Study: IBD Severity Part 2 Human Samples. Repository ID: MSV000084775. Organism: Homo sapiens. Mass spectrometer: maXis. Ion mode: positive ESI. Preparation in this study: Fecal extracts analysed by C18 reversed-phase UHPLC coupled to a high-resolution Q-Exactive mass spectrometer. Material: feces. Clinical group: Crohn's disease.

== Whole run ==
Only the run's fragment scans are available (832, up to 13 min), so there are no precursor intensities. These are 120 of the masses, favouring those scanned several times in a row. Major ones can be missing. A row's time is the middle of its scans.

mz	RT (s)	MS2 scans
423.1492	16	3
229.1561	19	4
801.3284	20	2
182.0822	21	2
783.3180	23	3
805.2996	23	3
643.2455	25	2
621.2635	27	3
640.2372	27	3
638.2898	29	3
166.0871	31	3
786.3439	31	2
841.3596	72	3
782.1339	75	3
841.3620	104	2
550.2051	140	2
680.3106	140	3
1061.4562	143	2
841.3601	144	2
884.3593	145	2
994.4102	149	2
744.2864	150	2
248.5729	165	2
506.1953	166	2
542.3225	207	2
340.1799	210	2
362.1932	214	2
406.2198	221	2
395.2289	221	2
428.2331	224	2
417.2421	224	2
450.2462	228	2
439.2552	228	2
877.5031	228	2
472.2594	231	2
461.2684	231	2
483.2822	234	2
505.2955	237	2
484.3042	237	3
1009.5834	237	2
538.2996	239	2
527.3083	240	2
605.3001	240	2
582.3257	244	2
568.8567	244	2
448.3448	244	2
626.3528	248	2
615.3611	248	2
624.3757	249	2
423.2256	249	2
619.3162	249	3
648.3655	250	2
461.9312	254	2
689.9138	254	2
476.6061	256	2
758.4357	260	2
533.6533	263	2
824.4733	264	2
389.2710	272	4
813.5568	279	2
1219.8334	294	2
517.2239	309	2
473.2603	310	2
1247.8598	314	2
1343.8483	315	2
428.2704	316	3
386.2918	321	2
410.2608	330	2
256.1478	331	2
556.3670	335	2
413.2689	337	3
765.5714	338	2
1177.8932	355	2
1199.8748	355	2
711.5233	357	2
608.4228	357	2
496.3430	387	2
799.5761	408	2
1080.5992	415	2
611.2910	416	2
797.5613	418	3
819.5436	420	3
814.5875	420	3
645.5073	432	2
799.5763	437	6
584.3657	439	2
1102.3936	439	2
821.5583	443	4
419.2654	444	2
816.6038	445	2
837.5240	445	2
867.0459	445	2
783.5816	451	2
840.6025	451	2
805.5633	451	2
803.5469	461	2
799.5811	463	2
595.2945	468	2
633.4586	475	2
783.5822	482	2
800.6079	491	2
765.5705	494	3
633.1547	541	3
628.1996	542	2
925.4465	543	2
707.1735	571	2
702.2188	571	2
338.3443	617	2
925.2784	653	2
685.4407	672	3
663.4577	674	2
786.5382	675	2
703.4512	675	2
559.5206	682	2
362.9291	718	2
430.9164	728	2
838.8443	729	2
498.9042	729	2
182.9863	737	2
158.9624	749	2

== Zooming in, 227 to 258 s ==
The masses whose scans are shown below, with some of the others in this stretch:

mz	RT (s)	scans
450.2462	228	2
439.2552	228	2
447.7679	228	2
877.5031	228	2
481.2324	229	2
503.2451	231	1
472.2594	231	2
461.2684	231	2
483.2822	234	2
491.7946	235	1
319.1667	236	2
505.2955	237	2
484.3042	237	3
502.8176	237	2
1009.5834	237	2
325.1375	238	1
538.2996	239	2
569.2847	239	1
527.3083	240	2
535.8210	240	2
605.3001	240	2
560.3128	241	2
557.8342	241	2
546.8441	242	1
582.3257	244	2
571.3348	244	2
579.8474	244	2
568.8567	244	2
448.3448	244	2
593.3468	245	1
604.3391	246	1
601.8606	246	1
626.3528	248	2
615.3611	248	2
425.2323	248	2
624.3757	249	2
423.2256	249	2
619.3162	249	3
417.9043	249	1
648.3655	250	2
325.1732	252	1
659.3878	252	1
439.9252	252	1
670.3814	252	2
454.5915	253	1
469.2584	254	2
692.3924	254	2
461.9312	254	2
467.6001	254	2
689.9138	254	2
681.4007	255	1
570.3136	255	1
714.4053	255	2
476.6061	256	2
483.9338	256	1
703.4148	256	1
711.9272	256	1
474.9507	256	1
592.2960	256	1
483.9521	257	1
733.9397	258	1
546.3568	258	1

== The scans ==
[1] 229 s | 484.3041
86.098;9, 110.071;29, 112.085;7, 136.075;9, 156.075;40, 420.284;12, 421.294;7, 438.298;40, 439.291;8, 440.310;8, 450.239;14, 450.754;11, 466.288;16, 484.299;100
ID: Precursor loses CO2 to 440.310, CH2O2 + H2O to 420.284. Low-mass fragments fit 110.071 C5H8N3+.

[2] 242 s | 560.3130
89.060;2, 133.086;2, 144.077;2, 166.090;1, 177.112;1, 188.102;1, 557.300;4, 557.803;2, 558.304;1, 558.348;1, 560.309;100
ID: Low-mass fragments fit 144.077 C5H10N3O2+, 133.086 C6H13O3+, 89.060 C4H9O2+.

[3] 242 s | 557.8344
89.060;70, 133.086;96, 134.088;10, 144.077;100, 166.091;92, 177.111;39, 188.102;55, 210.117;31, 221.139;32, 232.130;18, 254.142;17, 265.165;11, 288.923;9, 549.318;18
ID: Low-mass fragments fit 133.086 C6H13O3+, 89.060 C4H9O2+.

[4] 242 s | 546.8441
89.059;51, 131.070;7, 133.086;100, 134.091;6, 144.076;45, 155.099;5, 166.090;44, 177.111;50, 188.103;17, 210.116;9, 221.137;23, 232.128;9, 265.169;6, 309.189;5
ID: Low-mass fragments fit 144.076 C5H10N3O2+, 133.086 C6H13O3+.

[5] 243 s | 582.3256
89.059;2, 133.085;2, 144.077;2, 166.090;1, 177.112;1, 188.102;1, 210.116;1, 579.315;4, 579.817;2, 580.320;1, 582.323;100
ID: Low-mass fragments fit 144.077 C5H10N3O2+, 89.059 C4H9O2+.

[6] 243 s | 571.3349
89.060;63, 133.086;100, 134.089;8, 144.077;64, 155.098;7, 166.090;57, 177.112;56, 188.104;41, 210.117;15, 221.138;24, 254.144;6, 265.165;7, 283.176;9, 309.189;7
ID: Low-mass fragments fit 144.077 C5H10N3O2+, 133.086 C6H13O3+, 89.060 C4H9O2+.

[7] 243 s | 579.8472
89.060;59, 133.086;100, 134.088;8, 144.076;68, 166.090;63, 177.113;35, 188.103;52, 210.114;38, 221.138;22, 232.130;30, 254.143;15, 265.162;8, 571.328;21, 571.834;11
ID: Low-mass fragments fit 144.076 C5H10N3O2+, 133.086 C6H13O3+, 89.060 C4H9O2+.

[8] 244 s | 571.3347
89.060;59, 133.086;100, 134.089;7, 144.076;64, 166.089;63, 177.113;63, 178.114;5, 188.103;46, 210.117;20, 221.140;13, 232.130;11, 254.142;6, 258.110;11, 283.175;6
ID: Low-mass fragments fit 144.076 C5H10N3O2+, 89.060 C4H9O2+.

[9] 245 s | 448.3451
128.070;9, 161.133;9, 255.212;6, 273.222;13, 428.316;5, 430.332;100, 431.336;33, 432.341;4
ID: Composition C27H46NO4+; not identified further.
Annotated peaks:
- 128.070 = C6H10NO2+
- 161.133 = C12H17+
- 273.222 = C19H29O+
- 430.332 = C27H44NO3+

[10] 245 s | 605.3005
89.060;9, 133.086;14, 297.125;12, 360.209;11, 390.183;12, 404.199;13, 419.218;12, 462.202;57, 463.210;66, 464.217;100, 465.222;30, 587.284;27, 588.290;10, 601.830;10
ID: Likely formula C33H40N4O7 ([M+H]+, ion C33H41N4O7+).
Annotated peaks:
- 297.125 = C20H15N3+•
- 360.209 = C25H28O2+•
- 390.183 = C25H26O4+•
- 404.199 = C26H28O4+•
- 419.218 = C22H31N2O6+
- 462.202 = C26H28N3O5+
- 464.217 = C26H30N3O5+
- 587.284 = C33H39N4O6+

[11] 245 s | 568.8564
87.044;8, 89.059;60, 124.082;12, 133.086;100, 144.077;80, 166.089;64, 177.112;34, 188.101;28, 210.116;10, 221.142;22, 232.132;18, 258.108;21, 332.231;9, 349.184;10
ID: Low-mass fragments fit 144.077 C5H10N3O2+, 89.059 C4H9O2+, 87.044 C4H7O2+.

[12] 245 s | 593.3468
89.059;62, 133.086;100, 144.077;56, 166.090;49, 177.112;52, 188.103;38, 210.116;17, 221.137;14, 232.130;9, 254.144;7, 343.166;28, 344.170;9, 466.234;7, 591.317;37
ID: Low-mass fragments fit 144.077 C5H10N3O2+, 133.086 C6H13O3+, 89.059 C4H9O2+.

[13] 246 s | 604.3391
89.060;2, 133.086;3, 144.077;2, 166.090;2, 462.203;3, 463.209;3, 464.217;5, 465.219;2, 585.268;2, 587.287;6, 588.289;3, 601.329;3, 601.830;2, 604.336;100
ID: Low-mass fragments fit 133.086 C6H13O3+, 89.060 C4H9O2+.

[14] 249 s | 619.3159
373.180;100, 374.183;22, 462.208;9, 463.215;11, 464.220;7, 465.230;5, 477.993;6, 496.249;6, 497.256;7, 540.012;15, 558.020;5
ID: Likely formula C34H42N4O7 ([M+H]+, ion C34H43N4O7+).
Annotated peaks:
- 373.180 = C25H25O3+
- 462.208 = C31H28NO3+
- 463.215 = C31H29NO3+•
- 464.220 = C31H30NO3+
- 496.249 = C32H34NO4+

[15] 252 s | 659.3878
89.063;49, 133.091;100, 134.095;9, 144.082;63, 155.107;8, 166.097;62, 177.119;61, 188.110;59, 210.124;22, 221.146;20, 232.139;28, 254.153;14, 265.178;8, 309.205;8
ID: Low-mass fragments fit 166.097 C8H12N3O+, 155.107 C9H15O2+.

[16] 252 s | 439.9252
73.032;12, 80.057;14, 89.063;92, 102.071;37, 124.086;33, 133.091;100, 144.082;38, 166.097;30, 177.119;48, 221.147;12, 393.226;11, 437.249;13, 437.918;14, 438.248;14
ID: Low-mass fragments fit 166.097 C8H12N3O+.

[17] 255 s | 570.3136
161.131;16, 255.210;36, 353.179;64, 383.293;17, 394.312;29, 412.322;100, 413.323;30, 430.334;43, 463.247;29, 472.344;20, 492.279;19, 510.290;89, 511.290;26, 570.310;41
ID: Likely formula C29H47NO8S ([M+H]+, ion C29H48NO8S+).

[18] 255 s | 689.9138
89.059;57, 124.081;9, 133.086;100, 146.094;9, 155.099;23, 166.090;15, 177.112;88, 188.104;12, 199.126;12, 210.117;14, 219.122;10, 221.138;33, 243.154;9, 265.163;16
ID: Low-mass fragments fit 133.086 C6H13O3+, 89.059 C4H9O2+.

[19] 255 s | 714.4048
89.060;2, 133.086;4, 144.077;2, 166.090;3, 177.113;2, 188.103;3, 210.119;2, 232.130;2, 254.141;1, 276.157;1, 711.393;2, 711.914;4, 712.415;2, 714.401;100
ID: Low-mass fragments fit 144.077 C5H10N3O2+, 133.086 C6H13O3+, 89.060 C4H9O2+.

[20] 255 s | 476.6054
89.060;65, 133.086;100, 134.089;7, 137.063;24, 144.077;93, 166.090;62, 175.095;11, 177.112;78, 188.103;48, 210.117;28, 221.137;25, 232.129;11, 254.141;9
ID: Low-mass fragments fit 144.077 C5H10N3O2+, 133.086 C6H13O3+, 89.060 C4H9O2+.

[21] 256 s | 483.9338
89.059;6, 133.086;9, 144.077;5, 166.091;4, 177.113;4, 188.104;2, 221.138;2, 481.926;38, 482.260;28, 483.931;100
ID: Low-mass fragments fit 144.077 C5H10N3O2+, 133.086 C6H13O3+.

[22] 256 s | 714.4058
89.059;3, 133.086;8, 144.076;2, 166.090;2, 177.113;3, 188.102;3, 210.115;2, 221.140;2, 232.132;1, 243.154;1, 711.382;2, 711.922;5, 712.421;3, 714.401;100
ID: Low-mass fragments fit 144.076 C5H10N3O2+, 133.086 C6H13O3+, 89.059 C4H9O2+.

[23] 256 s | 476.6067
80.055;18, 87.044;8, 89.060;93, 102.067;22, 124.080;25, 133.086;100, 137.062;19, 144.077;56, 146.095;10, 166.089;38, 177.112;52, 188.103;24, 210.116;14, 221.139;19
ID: Low-mass fragments fit 133.086 C6H13O3+, 89.060 C4H9O2+, 87.044 C4H7O2+.

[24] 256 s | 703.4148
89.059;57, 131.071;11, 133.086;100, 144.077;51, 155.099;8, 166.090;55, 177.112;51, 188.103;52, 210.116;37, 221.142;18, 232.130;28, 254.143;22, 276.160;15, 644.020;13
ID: Low-mass fragments fit 144.077 C5H10N3O2+, 133.086 C6H13O3+, 89.059 C4H9O2+.

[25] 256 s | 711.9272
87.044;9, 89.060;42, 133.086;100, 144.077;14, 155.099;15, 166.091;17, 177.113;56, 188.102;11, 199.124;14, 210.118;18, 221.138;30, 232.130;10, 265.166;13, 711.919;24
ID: Low-mass fragments fit 133.086 C6H13O3+, 89.060 C4H9O2+, 87.044 C4H7O2+.

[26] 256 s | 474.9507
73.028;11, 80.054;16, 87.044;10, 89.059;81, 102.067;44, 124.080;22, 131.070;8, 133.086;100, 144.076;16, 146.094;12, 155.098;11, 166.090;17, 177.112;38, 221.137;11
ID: Low-mass fragments fit 144.076 C5H10N3O2+, 133.086 C6H13O3+, 89.059 C4H9O2+, 87.044 C4H7O2+, 73.028 C3H5O2+.

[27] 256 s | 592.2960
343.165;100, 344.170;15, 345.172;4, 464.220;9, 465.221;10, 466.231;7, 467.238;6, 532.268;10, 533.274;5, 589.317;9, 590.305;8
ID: Elutes with scan 17, and together they fit one molecule, C29H47NO8S, as [M+H]+ there and [M+Na]+ here. So this ion is probably C29H47NNaO8S+.
Annotated peaks:
- 532.268 = C27H43NNaO6S+

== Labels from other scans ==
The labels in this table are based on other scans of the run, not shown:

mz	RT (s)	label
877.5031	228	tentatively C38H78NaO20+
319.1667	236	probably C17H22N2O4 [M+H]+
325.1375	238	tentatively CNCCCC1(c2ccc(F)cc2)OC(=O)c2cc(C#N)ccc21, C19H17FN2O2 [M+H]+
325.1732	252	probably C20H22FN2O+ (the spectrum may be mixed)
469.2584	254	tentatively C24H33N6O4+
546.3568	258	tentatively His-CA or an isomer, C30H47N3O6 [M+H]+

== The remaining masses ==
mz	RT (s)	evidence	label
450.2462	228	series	likely a PEG-type polymer or detergent, in a series 44.026 Da apart in neutral mass
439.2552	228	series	likely a PEG-type polymer or detergent, in a series 44.026 Da apart in neutral mass
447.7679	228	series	likely a PEG-type polymer or detergent, in a series 44.026 Da apart in neutral mass
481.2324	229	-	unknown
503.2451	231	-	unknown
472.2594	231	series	likely a PEG-type polymer or detergent, in a series 44.026 Da apart in neutral mass
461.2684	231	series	likely a PEG-type polymer or detergent, in a series 44.026 Da apart in neutral mass
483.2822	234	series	likely a PEG-type polymer or detergent, in a series 44.026 Da apart in neutral mass
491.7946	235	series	likely a PEG-type polymer or detergent, in a series 44.026 Da apart in neutral mass
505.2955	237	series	likely a PEG-type polymer or detergent, in a series 44.026 Da apart in neutral mass
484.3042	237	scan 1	unknown
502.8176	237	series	likely a PEG-type polymer or detergent, in a series 44.026 Da apart in neutral mass
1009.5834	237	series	likely a PEG-type polymer or detergent, in a series 44.026 Da apart in neutral mass
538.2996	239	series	likely a PEG-type polymer or detergent, in a series 44.026 Da apart in neutral mass
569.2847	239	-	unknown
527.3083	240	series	likely a PEG-type polymer or detergent, in a series 44.026 Da apart in neutral mass
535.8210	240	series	likely a PEG-type polymer or detergent, in a series 44.026 Da apart in neutral mass
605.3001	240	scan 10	probably C33H40N4O7 [M+H]+
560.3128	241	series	likely a PEG-type polymer or detergent, in a series 44.026 Da apart in neutral mass
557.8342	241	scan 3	unknown
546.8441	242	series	likely a PEG-type polymer or detergent, in a series 44.026 Da apart in neutral mass
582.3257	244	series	likely a PEG-type polymer or detergent, in a series 44.026 Da apart in neutral mass
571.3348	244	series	likely a PEG-type polymer or detergent, in a series 44.026 Da apart in neutral mass
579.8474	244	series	likely a PEG-type polymer or detergent, in a series 44.026 Da apart in neutral mass
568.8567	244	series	likely a PEG-type polymer or detergent, in a series 44.026 Da apart in neutral mass
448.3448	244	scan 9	C27H46NO4+
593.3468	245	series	likely a PEG-type polymer or detergent, in a series 44.026 Da apart in neutral mass
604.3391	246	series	likely a PEG-type polymer or detergent, in a series 44.026 Da apart in neutral mass
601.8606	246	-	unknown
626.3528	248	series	likely a PEG-type polymer or detergent, in a series 44.026 Da apart in neutral mass
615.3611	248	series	likely a PEG-type polymer or detergent, in a series 44.026 Da apart in neutral mass
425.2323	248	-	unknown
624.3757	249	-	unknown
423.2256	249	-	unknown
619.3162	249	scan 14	probably C34H42N4O7 [M+H]+
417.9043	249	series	likely a PEG-type polymer or detergent, in a series 44.026 Da apart in neutral mass
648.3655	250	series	likely a PEG-type polymer or detergent, in a series 44.026 Da apart in neutral mass
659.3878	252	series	likely a PEG-type polymer or detergent, in a series 44.026 Da apart in neutral mass
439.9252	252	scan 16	unknown
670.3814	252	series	likely a PEG-type polymer or detergent, in a series 44.026 Da apart in neutral mass
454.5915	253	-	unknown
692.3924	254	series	likely a PEG-type polymer or detergent, in a series 44.026 Da apart in neutral mass
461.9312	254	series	likely a PEG-type polymer or detergent, in a series 44.026 Da apart in neutral mass
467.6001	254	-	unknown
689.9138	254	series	likely a PEG-type polymer or detergent, in a series 44.026 Da apart in neutral mass
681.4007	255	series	likely a PEG-type polymer or detergent, in a series 44.026 Da apart in neutral mass
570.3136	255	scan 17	probably C29H47NO8S [M+H]+
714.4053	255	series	likely a PEG-type polymer or detergent, in a series 44.026 Da apart in neutral mass
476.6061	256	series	likely a PEG-type polymer or detergent, in a series 44.026 Da apart in neutral mass
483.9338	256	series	likely a PEG-type polymer or detergent, in a series 44.026 Da apart in neutral mass
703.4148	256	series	likely a PEG-type polymer or detergent, in a series 44.026 Da apart in neutral mass
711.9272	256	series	likely a PEG-type polymer or detergent, in a series 44.026 Da apart in neutral mass
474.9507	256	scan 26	unknown
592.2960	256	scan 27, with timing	probably [M+Na]+ of the molecule that gives 570.3136 (C29H47NO8S)
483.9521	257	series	likely a PEG-type polymer or detergent, in a series 44.026 Da apart in neutral mass
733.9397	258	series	likely a PEG-type polymer or detergent, in a series 44.026 Da apart in neutral mass

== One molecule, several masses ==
- At 255 s, 2 masses probably come from one molecule, C29H47NO8S: 570.3136 [M+H]+ and 592.2960 [M+Na]+.